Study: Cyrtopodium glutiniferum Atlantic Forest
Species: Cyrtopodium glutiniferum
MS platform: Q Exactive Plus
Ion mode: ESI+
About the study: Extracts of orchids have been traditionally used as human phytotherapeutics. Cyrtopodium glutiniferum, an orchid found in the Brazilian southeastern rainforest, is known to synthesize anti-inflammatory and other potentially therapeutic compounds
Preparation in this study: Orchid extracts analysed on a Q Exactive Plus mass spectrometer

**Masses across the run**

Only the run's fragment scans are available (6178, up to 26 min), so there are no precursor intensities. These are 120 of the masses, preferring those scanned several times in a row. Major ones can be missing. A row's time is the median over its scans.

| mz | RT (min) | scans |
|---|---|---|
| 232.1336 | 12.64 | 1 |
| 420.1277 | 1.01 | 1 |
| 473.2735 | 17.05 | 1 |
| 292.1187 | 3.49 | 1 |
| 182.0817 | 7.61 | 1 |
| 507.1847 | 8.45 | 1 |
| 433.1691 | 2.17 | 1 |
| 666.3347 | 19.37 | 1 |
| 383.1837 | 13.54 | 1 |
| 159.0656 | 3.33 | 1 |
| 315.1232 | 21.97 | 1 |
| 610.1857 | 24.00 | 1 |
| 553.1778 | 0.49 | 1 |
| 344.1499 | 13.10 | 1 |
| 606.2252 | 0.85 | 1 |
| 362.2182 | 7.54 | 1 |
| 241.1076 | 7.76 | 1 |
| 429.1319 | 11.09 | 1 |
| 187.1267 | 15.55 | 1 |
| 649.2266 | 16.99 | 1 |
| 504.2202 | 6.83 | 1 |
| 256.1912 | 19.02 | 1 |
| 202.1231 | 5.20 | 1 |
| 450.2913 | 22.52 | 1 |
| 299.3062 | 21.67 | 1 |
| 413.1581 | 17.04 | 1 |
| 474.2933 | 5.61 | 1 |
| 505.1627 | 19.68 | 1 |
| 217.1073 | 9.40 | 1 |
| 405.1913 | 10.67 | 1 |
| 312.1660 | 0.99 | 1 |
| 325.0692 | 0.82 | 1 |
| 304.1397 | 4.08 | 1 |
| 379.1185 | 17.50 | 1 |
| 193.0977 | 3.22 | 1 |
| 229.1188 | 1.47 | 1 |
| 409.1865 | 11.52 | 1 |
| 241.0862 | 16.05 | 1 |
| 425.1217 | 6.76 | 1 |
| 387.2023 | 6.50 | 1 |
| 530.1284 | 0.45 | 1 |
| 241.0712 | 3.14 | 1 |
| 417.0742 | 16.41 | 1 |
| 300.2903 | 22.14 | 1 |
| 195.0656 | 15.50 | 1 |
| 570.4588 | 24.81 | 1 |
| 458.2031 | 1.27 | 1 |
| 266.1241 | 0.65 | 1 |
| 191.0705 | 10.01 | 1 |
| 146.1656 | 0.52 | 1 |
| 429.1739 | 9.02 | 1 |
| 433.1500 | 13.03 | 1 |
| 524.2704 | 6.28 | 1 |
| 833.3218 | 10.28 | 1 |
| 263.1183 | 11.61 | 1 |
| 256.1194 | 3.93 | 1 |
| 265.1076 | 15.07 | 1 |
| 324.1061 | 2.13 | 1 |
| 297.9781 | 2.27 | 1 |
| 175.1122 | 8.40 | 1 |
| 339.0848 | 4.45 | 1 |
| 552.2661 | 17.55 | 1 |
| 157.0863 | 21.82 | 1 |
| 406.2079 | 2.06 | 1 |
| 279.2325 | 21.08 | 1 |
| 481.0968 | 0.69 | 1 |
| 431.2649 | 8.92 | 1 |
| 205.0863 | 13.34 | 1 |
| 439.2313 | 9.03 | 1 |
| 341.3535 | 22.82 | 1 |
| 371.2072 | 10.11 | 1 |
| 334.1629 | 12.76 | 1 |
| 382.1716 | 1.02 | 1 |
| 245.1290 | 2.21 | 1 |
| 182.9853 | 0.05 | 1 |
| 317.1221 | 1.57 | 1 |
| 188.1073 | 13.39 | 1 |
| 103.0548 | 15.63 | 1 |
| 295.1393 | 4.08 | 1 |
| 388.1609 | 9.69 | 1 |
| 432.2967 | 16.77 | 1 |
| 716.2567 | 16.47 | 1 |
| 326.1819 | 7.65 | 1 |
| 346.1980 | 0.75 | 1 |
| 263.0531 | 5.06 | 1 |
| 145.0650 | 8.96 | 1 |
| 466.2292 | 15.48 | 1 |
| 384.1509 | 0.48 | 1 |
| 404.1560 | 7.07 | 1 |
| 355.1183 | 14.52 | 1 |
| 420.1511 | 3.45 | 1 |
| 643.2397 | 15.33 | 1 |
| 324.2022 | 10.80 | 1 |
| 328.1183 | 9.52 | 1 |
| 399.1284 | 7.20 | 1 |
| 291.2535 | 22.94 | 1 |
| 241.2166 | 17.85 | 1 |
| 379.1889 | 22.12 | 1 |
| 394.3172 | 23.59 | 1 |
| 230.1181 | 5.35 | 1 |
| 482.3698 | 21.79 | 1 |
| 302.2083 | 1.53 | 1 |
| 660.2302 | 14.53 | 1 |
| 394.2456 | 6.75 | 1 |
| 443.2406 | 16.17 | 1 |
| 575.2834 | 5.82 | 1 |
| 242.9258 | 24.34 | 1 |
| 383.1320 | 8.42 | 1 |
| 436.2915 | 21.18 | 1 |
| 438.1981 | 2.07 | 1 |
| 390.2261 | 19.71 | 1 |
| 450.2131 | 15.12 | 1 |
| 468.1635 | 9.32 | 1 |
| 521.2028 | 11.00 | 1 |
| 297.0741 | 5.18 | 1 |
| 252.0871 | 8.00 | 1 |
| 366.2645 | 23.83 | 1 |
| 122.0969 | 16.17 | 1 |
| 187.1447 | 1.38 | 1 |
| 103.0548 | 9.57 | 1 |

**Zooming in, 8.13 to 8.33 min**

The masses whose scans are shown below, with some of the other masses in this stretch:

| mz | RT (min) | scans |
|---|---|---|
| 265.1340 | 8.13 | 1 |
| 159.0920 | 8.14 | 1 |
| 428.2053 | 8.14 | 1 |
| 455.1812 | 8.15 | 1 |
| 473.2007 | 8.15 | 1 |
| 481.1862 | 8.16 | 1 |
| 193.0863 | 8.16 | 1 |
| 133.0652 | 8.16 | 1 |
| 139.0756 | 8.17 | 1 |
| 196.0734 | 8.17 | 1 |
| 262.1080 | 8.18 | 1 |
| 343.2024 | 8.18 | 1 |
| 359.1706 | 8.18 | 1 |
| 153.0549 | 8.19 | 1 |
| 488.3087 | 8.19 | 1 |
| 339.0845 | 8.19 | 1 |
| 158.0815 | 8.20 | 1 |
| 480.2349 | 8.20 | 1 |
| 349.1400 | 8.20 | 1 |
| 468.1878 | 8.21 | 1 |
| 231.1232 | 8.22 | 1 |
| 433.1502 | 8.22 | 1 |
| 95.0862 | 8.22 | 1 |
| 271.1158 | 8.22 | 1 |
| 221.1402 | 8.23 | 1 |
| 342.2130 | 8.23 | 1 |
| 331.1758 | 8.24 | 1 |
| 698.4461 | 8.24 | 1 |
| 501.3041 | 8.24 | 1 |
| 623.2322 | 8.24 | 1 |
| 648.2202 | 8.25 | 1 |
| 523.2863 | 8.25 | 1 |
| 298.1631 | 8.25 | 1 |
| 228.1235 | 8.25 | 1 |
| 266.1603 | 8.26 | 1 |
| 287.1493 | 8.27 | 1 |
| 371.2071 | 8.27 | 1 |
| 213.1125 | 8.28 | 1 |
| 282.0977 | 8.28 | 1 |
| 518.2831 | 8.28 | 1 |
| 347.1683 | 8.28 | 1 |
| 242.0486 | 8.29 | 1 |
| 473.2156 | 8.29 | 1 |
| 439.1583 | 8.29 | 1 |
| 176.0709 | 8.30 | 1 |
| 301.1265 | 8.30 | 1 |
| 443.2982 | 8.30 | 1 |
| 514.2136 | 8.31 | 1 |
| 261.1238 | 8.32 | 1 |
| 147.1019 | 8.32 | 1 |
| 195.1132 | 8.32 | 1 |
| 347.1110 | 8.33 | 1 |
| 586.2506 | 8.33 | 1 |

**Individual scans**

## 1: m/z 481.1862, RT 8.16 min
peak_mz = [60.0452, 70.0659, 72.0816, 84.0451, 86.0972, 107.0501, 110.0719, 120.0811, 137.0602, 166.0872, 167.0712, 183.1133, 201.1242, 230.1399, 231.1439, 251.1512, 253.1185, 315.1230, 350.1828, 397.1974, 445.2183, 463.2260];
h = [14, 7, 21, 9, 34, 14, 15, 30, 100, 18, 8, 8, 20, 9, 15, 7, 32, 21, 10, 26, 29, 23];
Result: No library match. No formula scored well. Fragments with one fitting formula: 167.0712 C9H11O3+, 166.0872 C9H12NO2+, 120.0811 C8H10N+, 110.0719 C5H8N3+, 107.0501 C7H7O+, 86.0972 C5H12N+, 84.0451 C4H6NO+, 72.0816 C4H10N+, 70.0659 C4H8N+. Possible markers: 120.0811 (phenylalanine immonium), 110.0719 (histidine immonium), 86.0972 (leucine or isoleucine immonium).

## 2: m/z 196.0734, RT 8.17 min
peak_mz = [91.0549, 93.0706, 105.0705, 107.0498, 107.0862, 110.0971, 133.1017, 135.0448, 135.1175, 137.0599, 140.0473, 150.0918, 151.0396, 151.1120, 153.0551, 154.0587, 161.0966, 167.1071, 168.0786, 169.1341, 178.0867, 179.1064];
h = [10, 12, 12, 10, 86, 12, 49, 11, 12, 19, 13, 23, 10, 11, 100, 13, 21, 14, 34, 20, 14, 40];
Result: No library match. No formula scored well. Mass differences fit CO to 168.0786. Fragments with one fitting formula: 153.0551 C8H9O3+, 107.0498 C7H7O+, 105.0705 C8H9+, 93.0706 C7H9+, 91.0549 C7H7+.

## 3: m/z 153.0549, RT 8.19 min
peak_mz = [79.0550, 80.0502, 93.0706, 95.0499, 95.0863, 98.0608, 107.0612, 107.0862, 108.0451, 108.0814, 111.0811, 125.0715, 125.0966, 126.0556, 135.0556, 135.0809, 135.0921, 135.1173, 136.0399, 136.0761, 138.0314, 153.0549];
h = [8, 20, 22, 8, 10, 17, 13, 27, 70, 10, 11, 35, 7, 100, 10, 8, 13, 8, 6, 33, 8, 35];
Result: Ion C8H9O3+, likely [M+H]+ of C8H8O3; structure open. Some main peaks are unassigned, so the spectrum may be mixed.

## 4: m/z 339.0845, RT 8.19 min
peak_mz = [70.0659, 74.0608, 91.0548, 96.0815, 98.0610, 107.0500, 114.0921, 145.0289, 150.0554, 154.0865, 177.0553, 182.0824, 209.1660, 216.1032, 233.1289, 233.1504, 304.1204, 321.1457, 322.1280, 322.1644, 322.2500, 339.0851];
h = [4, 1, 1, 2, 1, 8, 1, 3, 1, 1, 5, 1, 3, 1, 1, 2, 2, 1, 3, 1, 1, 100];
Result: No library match. Ranked ion formulas (unconfirmed): C15H19N2O3S2+, score 0.09. Fragments with one fitting formula: 150.0554 C8H8NO2+, 114.0921 C6H12NO+, 107.0500 C7H7O+, 98.0610 C5H8NO+, 96.0815 C6H10N+, 91.0548 C7H7+, 74.0608 C3H8NO+, 70.0659 C4H8N+. Possible markers: 91.0548 (benzyl or tropylium), 70.0659 (proline immonium).

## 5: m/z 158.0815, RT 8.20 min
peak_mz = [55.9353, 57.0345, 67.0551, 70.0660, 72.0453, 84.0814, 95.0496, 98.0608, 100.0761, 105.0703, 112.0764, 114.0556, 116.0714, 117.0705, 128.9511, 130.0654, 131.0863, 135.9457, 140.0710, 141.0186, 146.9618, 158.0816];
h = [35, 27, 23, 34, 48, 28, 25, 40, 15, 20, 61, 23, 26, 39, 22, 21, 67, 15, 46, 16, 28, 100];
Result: Ion C7H12NO3+, likely [M+H]+ of C7H11NO3; structure open. (p = 0.74).
Peak formulas, by exact mass:
  158.0816: precursor
  140.0710: C7H10NO2+
  116.0714: C5H10NO2+
  114.0556: C5H8NO2+
  112.0764: C6H10NO+
  100.0761: C5H10NO+
  98.0608: C5H8NO+
  95.0496: C6H7O+
  84.0814: C5H10N+
  72.0453: C3H6NO+
  70.0660: C4H8N+
  67.0551: C5H7+
  57.0345: C3H5O+

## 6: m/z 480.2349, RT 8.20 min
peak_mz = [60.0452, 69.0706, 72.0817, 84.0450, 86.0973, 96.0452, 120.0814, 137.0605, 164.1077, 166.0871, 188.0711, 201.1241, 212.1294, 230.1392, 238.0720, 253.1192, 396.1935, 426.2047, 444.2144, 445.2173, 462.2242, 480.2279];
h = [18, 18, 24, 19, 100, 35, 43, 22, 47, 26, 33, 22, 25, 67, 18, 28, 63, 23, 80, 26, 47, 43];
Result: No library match. No formula scored well. Mass differences fit 2 H2O to 444.2144, 3 H2O to 426.2047. Fragments with one fitting formula: 164.1077 C10H14NO+, 137.0605 C8H9O2+, 120.0814 C8H10N+, 96.0452 C5H6NO+, 86.0973 C5H12N+, 84.0450 C4H6NO+, 69.0706 C5H9+, 60.0452 C2H6NO+. Possible markers: 120.0814 (phenylalanine immonium), 86.0973 (leucine or isoleucine immonium), 84.0450 (glutamate or glutamine fragment).

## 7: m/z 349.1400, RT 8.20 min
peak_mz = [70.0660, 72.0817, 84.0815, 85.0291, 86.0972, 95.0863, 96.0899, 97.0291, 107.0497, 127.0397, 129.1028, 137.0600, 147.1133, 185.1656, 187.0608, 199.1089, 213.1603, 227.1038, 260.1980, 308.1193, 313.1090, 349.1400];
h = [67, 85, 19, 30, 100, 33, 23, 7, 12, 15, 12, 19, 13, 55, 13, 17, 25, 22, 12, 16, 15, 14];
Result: Ion formula probably C17H21N2O6+. (p = 0.60).
Peak formulas, by exact mass:
  349.1400: precursor
  227.1038: C10H15N2O4+
  199.1089: C9H15N2O3+
  187.0608: C8H11O5+
  147.1133: C6H15N2O2+
  137.0600: C8H9O2+
  129.1028: C6H13N2O+
  127.0397: C6H7O3+
  107.0497: C7H7O+
  97.0291: C5H5O2+
  95.0863: C7H11+
  86.0972: C5H12N+
  85.0291: C4H5O2+
  84.0815: C5H10N+
  72.0817: C4H10N+
  70.0660: C4H8N+

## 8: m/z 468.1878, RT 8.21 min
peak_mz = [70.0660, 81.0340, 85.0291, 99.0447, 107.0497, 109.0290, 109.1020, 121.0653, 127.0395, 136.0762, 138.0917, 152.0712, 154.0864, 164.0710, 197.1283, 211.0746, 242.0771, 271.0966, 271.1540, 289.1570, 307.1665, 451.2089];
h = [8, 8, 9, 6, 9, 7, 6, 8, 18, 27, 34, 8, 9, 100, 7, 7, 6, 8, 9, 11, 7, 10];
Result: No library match. No formula scored well. Fragments with one fitting formula: 152.0712 C8H10NO2+, 138.0917 C8H12NO+, 136.0762 C8H10NO+, 127.0395 C6H7O3+, 121.0653 C8H9O+, 109.1020 C8H13+, 109.0290 C6H5O2+, 107.0497 C7H7O+, 99.0447 C5H7O2+, 85.0291 C4H5O2+, 81.0340 C5H5O+, 70.0660 C4H8N+. Possible markers: 136.0762 (tyrosine immonium).

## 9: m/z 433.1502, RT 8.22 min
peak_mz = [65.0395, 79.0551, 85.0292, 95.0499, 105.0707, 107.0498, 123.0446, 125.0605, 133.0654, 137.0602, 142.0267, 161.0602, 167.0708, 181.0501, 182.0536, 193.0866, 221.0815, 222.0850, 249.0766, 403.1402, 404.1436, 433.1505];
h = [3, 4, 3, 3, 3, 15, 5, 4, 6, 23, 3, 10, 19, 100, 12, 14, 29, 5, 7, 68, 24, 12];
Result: Ion C22H25O9+, likely [M+H]+ of C22H24O9; structure open. (p = 0.85).
Peak formulas, by exact mass:
  433.1505: precursor
  403.1402: C21H23O8+
  249.0766: C13H13O5+
  221.0815: C12H13O4+
  193.0866: C11H13O3+
  181.0501: C9H9O4+
  167.0708: C9H11O3+
  161.0602: C10H9O2+
  137.0602: C8H9O2+
  133.0654: C9H9O+
  123.0446: C7H7O2+
  107.0498: C7H7O+
Ranked candidates for C22H24O9 [M+H]+:
  C=C(C(=O)c1cc(OC)c(O)c(OC)c1)C(CO)C(=O)c1cc(OC)c(O)c(OC)c1 (18%)
  COc1cc(C2OC(=O)C3C(c4cc(OC)c(O)c(OC)c4)OCC23)cc(OC)c1O (in silico) (9%)
  not listed (73%)

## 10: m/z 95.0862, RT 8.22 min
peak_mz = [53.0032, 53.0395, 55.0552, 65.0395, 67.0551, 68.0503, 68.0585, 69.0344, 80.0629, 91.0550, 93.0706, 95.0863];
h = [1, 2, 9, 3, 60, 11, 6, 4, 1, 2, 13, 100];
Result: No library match. No formula scored well. Mass differences fit C2H4 to 67.0551. Fragments with one fitting formula: 93.0706 C7H9+.

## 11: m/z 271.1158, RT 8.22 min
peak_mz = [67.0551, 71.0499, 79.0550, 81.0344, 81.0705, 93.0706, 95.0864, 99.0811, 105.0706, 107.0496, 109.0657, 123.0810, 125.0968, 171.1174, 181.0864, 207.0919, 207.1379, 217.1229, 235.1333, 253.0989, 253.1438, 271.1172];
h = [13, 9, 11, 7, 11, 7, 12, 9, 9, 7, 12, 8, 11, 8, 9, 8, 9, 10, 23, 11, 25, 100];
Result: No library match. No formula scored well. Fragments with one fitting formula: 171.1174 C13H15+, 125.0968 C8H13O+, 109.0657 C7H9O+, 107.0496 C7H7O+, 105.0706 C8H9+, 99.0811 C6H11O+, 95.0864 C7H11+, 93.0706 C7H9+, 81.0705 C6H9+, 81.0344 C5H5O+, 79.0550 C6H7+, 71.0499 C4H7O+.

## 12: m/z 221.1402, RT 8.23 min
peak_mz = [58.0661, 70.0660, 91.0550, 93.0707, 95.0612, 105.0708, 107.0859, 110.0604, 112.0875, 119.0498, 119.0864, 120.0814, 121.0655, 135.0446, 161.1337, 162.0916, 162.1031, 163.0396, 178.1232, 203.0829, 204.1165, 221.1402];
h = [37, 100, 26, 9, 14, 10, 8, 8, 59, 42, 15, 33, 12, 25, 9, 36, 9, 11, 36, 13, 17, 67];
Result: Ion formula probably C11H17N4O+. (p = 0.65).
Peak formulas, by exact mass:
  221.1402: precursor
  162.1031: C9H12N3+
  162.0916: C10H12NO+
  121.0655: C8H9O+
  120.0814: C8H10N+
  119.0864: C9H11+
  119.0498: C8H7O+
  112.0875: C5H10N3+
  110.0604: C6H8NO+
  107.0859: C8H11+
  105.0708: C8H9+
  95.0612: C5H7N2+
  93.0707: C7H9+
  91.0550: C7H7+
  70.0660: C4H8N+
  58.0661: C3H8N+

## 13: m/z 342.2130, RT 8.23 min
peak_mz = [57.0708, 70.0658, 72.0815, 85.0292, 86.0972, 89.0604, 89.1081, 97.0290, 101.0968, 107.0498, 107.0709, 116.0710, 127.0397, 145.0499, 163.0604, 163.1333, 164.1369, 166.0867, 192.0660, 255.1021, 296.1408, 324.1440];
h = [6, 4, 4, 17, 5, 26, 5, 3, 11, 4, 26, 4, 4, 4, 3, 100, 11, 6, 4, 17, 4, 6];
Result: [M+NH4]+ of C14H28O8; probably CCCCOCCOCCOC1OC(CO)C(O)C(O)C1O or a near isomer. (p = 0.71). Class: Organooxygen compounds.
Peak formulas, by exact mass:
  166.0867: C9H12NO2+
  163.1333: C8H19O3+
  145.0499: C6H9O4+
  127.0397: C6H7O3+
  107.0709: C4H11O3+
  101.0968: C6H13O+
  89.0604: C4H9O2+
  85.0292: C4H5O2+
  57.0708: C4H9+

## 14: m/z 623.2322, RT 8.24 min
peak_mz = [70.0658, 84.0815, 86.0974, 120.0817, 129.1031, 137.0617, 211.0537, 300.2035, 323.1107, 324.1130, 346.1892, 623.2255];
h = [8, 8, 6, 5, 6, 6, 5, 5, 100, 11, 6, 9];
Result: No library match. No formula scored well. Fragments with one fitting formula: 129.1031 C6H13N2O+, 84.0815 C5H10N+, 70.0658 C4H8N+.

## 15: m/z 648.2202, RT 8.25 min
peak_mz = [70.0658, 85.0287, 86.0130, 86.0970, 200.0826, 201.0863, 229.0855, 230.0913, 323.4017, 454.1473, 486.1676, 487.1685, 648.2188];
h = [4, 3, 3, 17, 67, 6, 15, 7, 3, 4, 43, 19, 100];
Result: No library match. Ranked ion formulas (unconfirmed): C33H34N3O11+, score 0.17. Mass differences fit C6H10O5 to 486.1676. Fragments with one fitting formula: 86.0970 C5H12N+, 70.0658 C4H8N+. Possible markers: 86.0970 (leucine or isoleucine immonium).

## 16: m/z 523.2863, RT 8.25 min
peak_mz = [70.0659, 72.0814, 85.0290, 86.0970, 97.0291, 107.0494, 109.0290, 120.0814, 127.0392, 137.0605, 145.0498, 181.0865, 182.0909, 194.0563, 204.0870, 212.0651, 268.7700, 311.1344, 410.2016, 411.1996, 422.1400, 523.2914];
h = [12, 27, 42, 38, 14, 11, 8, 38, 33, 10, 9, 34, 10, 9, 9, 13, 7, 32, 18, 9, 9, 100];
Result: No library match. Ranked ion formulas (unconfirmed): C23H43N2O11+, score 0.08. Fragments with one fitting formula: 137.0605 C8H9O2+, 127.0392 C6H7O3+, 120.0814 C8H10N+, 109.0290 C6H5O2+, 107.0494 C7H7O+, 97.0291 C5H5O2+, 86.0970 C5H12N+, 85.0290 C4H5O2+, 72.0814 C4H10N+, 70.0659 C4H8N+. Possible markers: 120.0814 (phenylalanine immonium), 86.0970 (leucine or isoleucine immonium), 70.0659 (proline immonium).

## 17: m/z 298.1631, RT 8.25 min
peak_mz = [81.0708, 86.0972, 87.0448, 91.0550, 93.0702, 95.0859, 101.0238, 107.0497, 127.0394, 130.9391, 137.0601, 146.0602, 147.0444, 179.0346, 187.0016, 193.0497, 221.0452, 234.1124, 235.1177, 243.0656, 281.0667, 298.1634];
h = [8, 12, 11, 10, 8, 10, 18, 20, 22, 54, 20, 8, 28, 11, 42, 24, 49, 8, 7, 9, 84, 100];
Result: The ion is C13H25NNaO5+. This ion alone may not settle the call.

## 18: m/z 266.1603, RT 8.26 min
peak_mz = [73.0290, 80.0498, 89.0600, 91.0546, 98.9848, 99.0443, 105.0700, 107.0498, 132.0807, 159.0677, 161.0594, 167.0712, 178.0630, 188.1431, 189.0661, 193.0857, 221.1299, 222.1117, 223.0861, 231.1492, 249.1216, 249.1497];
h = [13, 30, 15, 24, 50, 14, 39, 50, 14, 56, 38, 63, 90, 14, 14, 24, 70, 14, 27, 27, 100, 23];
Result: Ion formula probably C11H24NO6+.

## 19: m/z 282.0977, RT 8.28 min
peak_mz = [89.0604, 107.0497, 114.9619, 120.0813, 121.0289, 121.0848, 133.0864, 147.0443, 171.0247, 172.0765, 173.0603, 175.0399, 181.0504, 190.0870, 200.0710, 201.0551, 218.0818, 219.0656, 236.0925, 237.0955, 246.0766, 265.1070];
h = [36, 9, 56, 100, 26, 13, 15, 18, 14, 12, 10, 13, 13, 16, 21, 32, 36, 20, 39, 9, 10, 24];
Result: [M+H]+ of C13H15NO6; probably 2-[(1-carboxy-2-phenylethyl)amino]butanedioic acid, O=C(O)CC(NC(Cc1ccccc1)C(=O)O)C(=O)O or a near isomer. (p = 0.76). Class: Carboxylic acids and derivatives.
Peak formulas, by exact mass:
  246.0766: C13H12NO4+
  236.0925: C12H14NO4+
  219.0656: C12H11O4+
  218.0818: C12H12NO3+
  201.0551: C12H9O3+
  200.0710: C12H10NO2+
  190.0870: C11H12NO2+
  181.0504: C9H9O4+
  175.0399: C10H7O3+
  173.0603: C11H9O2+
  172.0765: C11H10NO+
  147.0443: C9H7O2+
  121.0289: C7H5O2+
  120.0813: C8H10N+
  107.0497: C7H7O+
  89.0604: C4H9O2+

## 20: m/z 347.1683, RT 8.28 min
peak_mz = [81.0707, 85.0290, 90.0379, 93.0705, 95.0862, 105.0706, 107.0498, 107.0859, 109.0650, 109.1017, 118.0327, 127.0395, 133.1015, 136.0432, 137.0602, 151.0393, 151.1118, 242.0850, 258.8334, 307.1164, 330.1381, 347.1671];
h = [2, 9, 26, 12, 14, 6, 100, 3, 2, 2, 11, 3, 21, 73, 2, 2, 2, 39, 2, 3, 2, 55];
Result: Comes out with scan 13, and together they fit one molecule, C14H28O8, as [M+NH4]+ there and [M+Na]+ here. The ion is then C14H28NaO8+.

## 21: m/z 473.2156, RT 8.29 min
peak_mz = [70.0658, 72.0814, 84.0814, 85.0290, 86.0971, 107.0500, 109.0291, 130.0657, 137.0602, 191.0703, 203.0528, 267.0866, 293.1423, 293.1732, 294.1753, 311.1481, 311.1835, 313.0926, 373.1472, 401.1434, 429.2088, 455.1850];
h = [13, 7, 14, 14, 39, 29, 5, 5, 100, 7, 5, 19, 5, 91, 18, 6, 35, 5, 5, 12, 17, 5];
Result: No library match. No formula scored well. Fragments with one fitting formula: 109.0291 C6H5O2+, 107.0500 C7H7O+, 86.0971 C5H12N+, 85.0290 C4H5O2+, 84.0814 C5H10N+, 72.0814 C4H10N+, 70.0658 C4H8N+. Possible markers: 86.0971 (leucine or isoleucine immonium).

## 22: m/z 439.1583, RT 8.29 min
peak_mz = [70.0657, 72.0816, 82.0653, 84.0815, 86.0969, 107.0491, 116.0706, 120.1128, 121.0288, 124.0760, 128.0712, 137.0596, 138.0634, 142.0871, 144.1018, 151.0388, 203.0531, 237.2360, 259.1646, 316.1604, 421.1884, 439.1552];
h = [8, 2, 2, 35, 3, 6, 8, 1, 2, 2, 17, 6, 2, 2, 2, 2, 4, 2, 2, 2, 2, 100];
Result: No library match. No formula scored well. Fragments with one fitting formula: 142.0871 C7H12NO2+, 128.0712 C6H10NO2+, 124.0760 C7H10NO+, 86.0969 C5H12N+, 84.0815 C5H10N+, 82.0653 C5H8N+, 70.0657 C4H8N+. Possible markers: 84.0815 (lysine or pipecolate immonium), 70.0657 (proline immonium).

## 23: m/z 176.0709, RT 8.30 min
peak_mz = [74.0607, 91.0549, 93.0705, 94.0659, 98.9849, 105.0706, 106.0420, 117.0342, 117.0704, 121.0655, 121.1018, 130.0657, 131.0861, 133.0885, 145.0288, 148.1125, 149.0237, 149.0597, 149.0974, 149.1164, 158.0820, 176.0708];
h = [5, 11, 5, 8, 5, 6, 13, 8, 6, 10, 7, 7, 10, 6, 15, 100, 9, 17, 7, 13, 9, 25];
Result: Ion formula probably C10H10NO2+.

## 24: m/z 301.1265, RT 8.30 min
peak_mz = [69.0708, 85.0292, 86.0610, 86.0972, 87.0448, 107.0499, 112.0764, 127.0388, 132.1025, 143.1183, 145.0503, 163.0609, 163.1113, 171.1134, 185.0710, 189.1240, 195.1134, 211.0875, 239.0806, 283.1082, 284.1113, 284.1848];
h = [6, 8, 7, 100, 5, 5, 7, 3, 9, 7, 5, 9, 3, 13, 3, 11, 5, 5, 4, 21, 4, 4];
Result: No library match. Ranked ion formulas (unconfirmed): C10H17N6O5+, score 0.11. Fragments with one fitting formula: 171.1134 C8H15N2O2+, 163.0609 C6H11O5+, 143.1183 C7H15N2O+, 132.1025 C6H14NO2+, 112.0764 C6H10NO+, 107.0499 C7H7O+, 87.0448 C4H7O2+, 86.0972 C5H12N+, 86.0610 C4H8NO+, 85.0292 C4H5O2+. Possible markers: 86.0972 (leucine or isoleucine immonium).

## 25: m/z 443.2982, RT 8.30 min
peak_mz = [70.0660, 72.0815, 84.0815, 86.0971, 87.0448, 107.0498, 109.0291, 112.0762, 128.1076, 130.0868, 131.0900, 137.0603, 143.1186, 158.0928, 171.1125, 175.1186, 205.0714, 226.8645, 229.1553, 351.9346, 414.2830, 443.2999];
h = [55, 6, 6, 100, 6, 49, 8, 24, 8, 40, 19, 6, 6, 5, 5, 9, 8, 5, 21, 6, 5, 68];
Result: Ion C20H39N6O5+, likely [M+H]+ of C20H38N6O5; structure open. A better scan would help confirm this. (p = 0.92).
Peak formulas, by exact mass:
  443.2999: precursor
  229.1553: C11H21N2O3+
  158.0928: C6H12N3O2+
  143.1186: C7H15N2O+
  137.0603: C8H9O2+
  130.0868: C6H12NO2+
  128.1076: C7H14NO+
  112.0762: C6H10NO+
  109.0291: C6H5O2+
  107.0498: C7H7O+
  87.0448: C4H7O2+
  86.0971: C5H12N+
  84.0815: C5H10N+
  72.0815: C4H10N+
  70.0660: C4H8N+

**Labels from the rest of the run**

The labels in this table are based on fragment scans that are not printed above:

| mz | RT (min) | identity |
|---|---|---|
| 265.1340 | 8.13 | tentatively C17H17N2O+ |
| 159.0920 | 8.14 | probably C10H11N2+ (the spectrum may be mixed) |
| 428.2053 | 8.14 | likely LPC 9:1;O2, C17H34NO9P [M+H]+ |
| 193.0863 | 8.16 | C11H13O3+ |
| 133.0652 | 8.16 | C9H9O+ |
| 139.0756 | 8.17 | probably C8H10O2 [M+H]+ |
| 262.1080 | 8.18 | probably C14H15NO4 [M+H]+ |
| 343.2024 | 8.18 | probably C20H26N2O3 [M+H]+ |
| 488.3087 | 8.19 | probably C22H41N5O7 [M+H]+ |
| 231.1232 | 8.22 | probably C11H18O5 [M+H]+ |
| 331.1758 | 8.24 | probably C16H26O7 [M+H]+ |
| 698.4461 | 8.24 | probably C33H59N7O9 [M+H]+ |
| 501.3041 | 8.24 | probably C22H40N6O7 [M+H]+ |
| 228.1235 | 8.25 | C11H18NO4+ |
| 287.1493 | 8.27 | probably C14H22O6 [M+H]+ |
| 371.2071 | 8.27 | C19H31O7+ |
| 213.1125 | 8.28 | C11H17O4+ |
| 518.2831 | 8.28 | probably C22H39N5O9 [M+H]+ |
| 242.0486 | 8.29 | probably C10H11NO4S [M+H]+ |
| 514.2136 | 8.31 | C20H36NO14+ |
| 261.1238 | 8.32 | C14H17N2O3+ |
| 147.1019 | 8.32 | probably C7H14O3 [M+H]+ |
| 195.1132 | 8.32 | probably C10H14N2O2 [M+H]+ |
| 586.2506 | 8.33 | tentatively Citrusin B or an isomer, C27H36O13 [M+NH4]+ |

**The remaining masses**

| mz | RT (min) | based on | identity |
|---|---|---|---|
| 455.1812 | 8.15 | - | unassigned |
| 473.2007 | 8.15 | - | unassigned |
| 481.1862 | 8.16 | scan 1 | unassigned |
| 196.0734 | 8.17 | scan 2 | unassigned |
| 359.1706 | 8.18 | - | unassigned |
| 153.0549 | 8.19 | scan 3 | probably C8H8O3 [M+H]+ (the spectrum may be mixed) |
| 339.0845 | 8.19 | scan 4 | unassigned |
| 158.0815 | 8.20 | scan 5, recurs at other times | probably C7H11NO3 [M+H]+ (perhaps background, or a peak's tail) |
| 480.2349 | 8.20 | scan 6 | unassigned |
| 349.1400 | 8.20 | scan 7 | tentatively C17H21N2O6+ |
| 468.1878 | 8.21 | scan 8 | unassigned |
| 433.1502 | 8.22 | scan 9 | probably C22H24O9 [M+H]+ |
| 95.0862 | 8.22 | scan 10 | unassigned |
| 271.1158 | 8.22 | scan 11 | unassigned |
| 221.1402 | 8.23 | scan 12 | tentatively C11H17N4O+ |
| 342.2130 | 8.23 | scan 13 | likely CCCCOCCOCCOC1OC(CO)C(O)C(O)C1O or an isomer, C14H28O8 [M+NH4]+, usually a lab contaminant |
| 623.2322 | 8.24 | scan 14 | unassigned |
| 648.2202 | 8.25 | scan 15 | unassigned |
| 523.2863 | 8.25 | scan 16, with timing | probably [M+Na]+ of the molecule that gives 501.3041 (C22H40N6O7) |
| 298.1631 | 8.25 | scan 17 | probably C13H25NNaO5+ |
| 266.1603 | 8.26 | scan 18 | tentatively C11H24NO6+ |
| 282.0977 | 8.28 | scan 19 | likely 2-[(1-carboxy-2-phenylethyl)amino]butanedioic acid or an isomer, C13H15NO6 [M+H]+ |
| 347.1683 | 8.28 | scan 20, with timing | probably [M+Na]+ of the molecule that gives 342.2130 (likely CCCCOCCOCCOC1OC(CO)C(O)C(O)C1O or an isomer), usually a lab contaminant |
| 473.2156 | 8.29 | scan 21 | unassigned |
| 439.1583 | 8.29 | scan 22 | unassigned |
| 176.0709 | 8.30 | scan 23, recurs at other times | tentatively C10H10NO2+ (perhaps background, or a peak's tail) |
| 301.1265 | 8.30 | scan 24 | unassigned |
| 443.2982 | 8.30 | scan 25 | probably C20H38N6O5 [M+H]+ |
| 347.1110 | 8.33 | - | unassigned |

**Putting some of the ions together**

- At 8.23 min, 2 masses probably come from one molecule, likely CCCCOCCOCCOC1OC(CO)C(O)C(O)C1O or an isomer (C14H28O8), usually a lab contaminant: 342.2130 [M+NH4]+ and 347.1683 [M+Na]+.
- At 8.24 min, 2 masses probably come from one molecule, C22H40N6O7: 501.3041 [M+H]+ and 523.2863 [M+Na]+.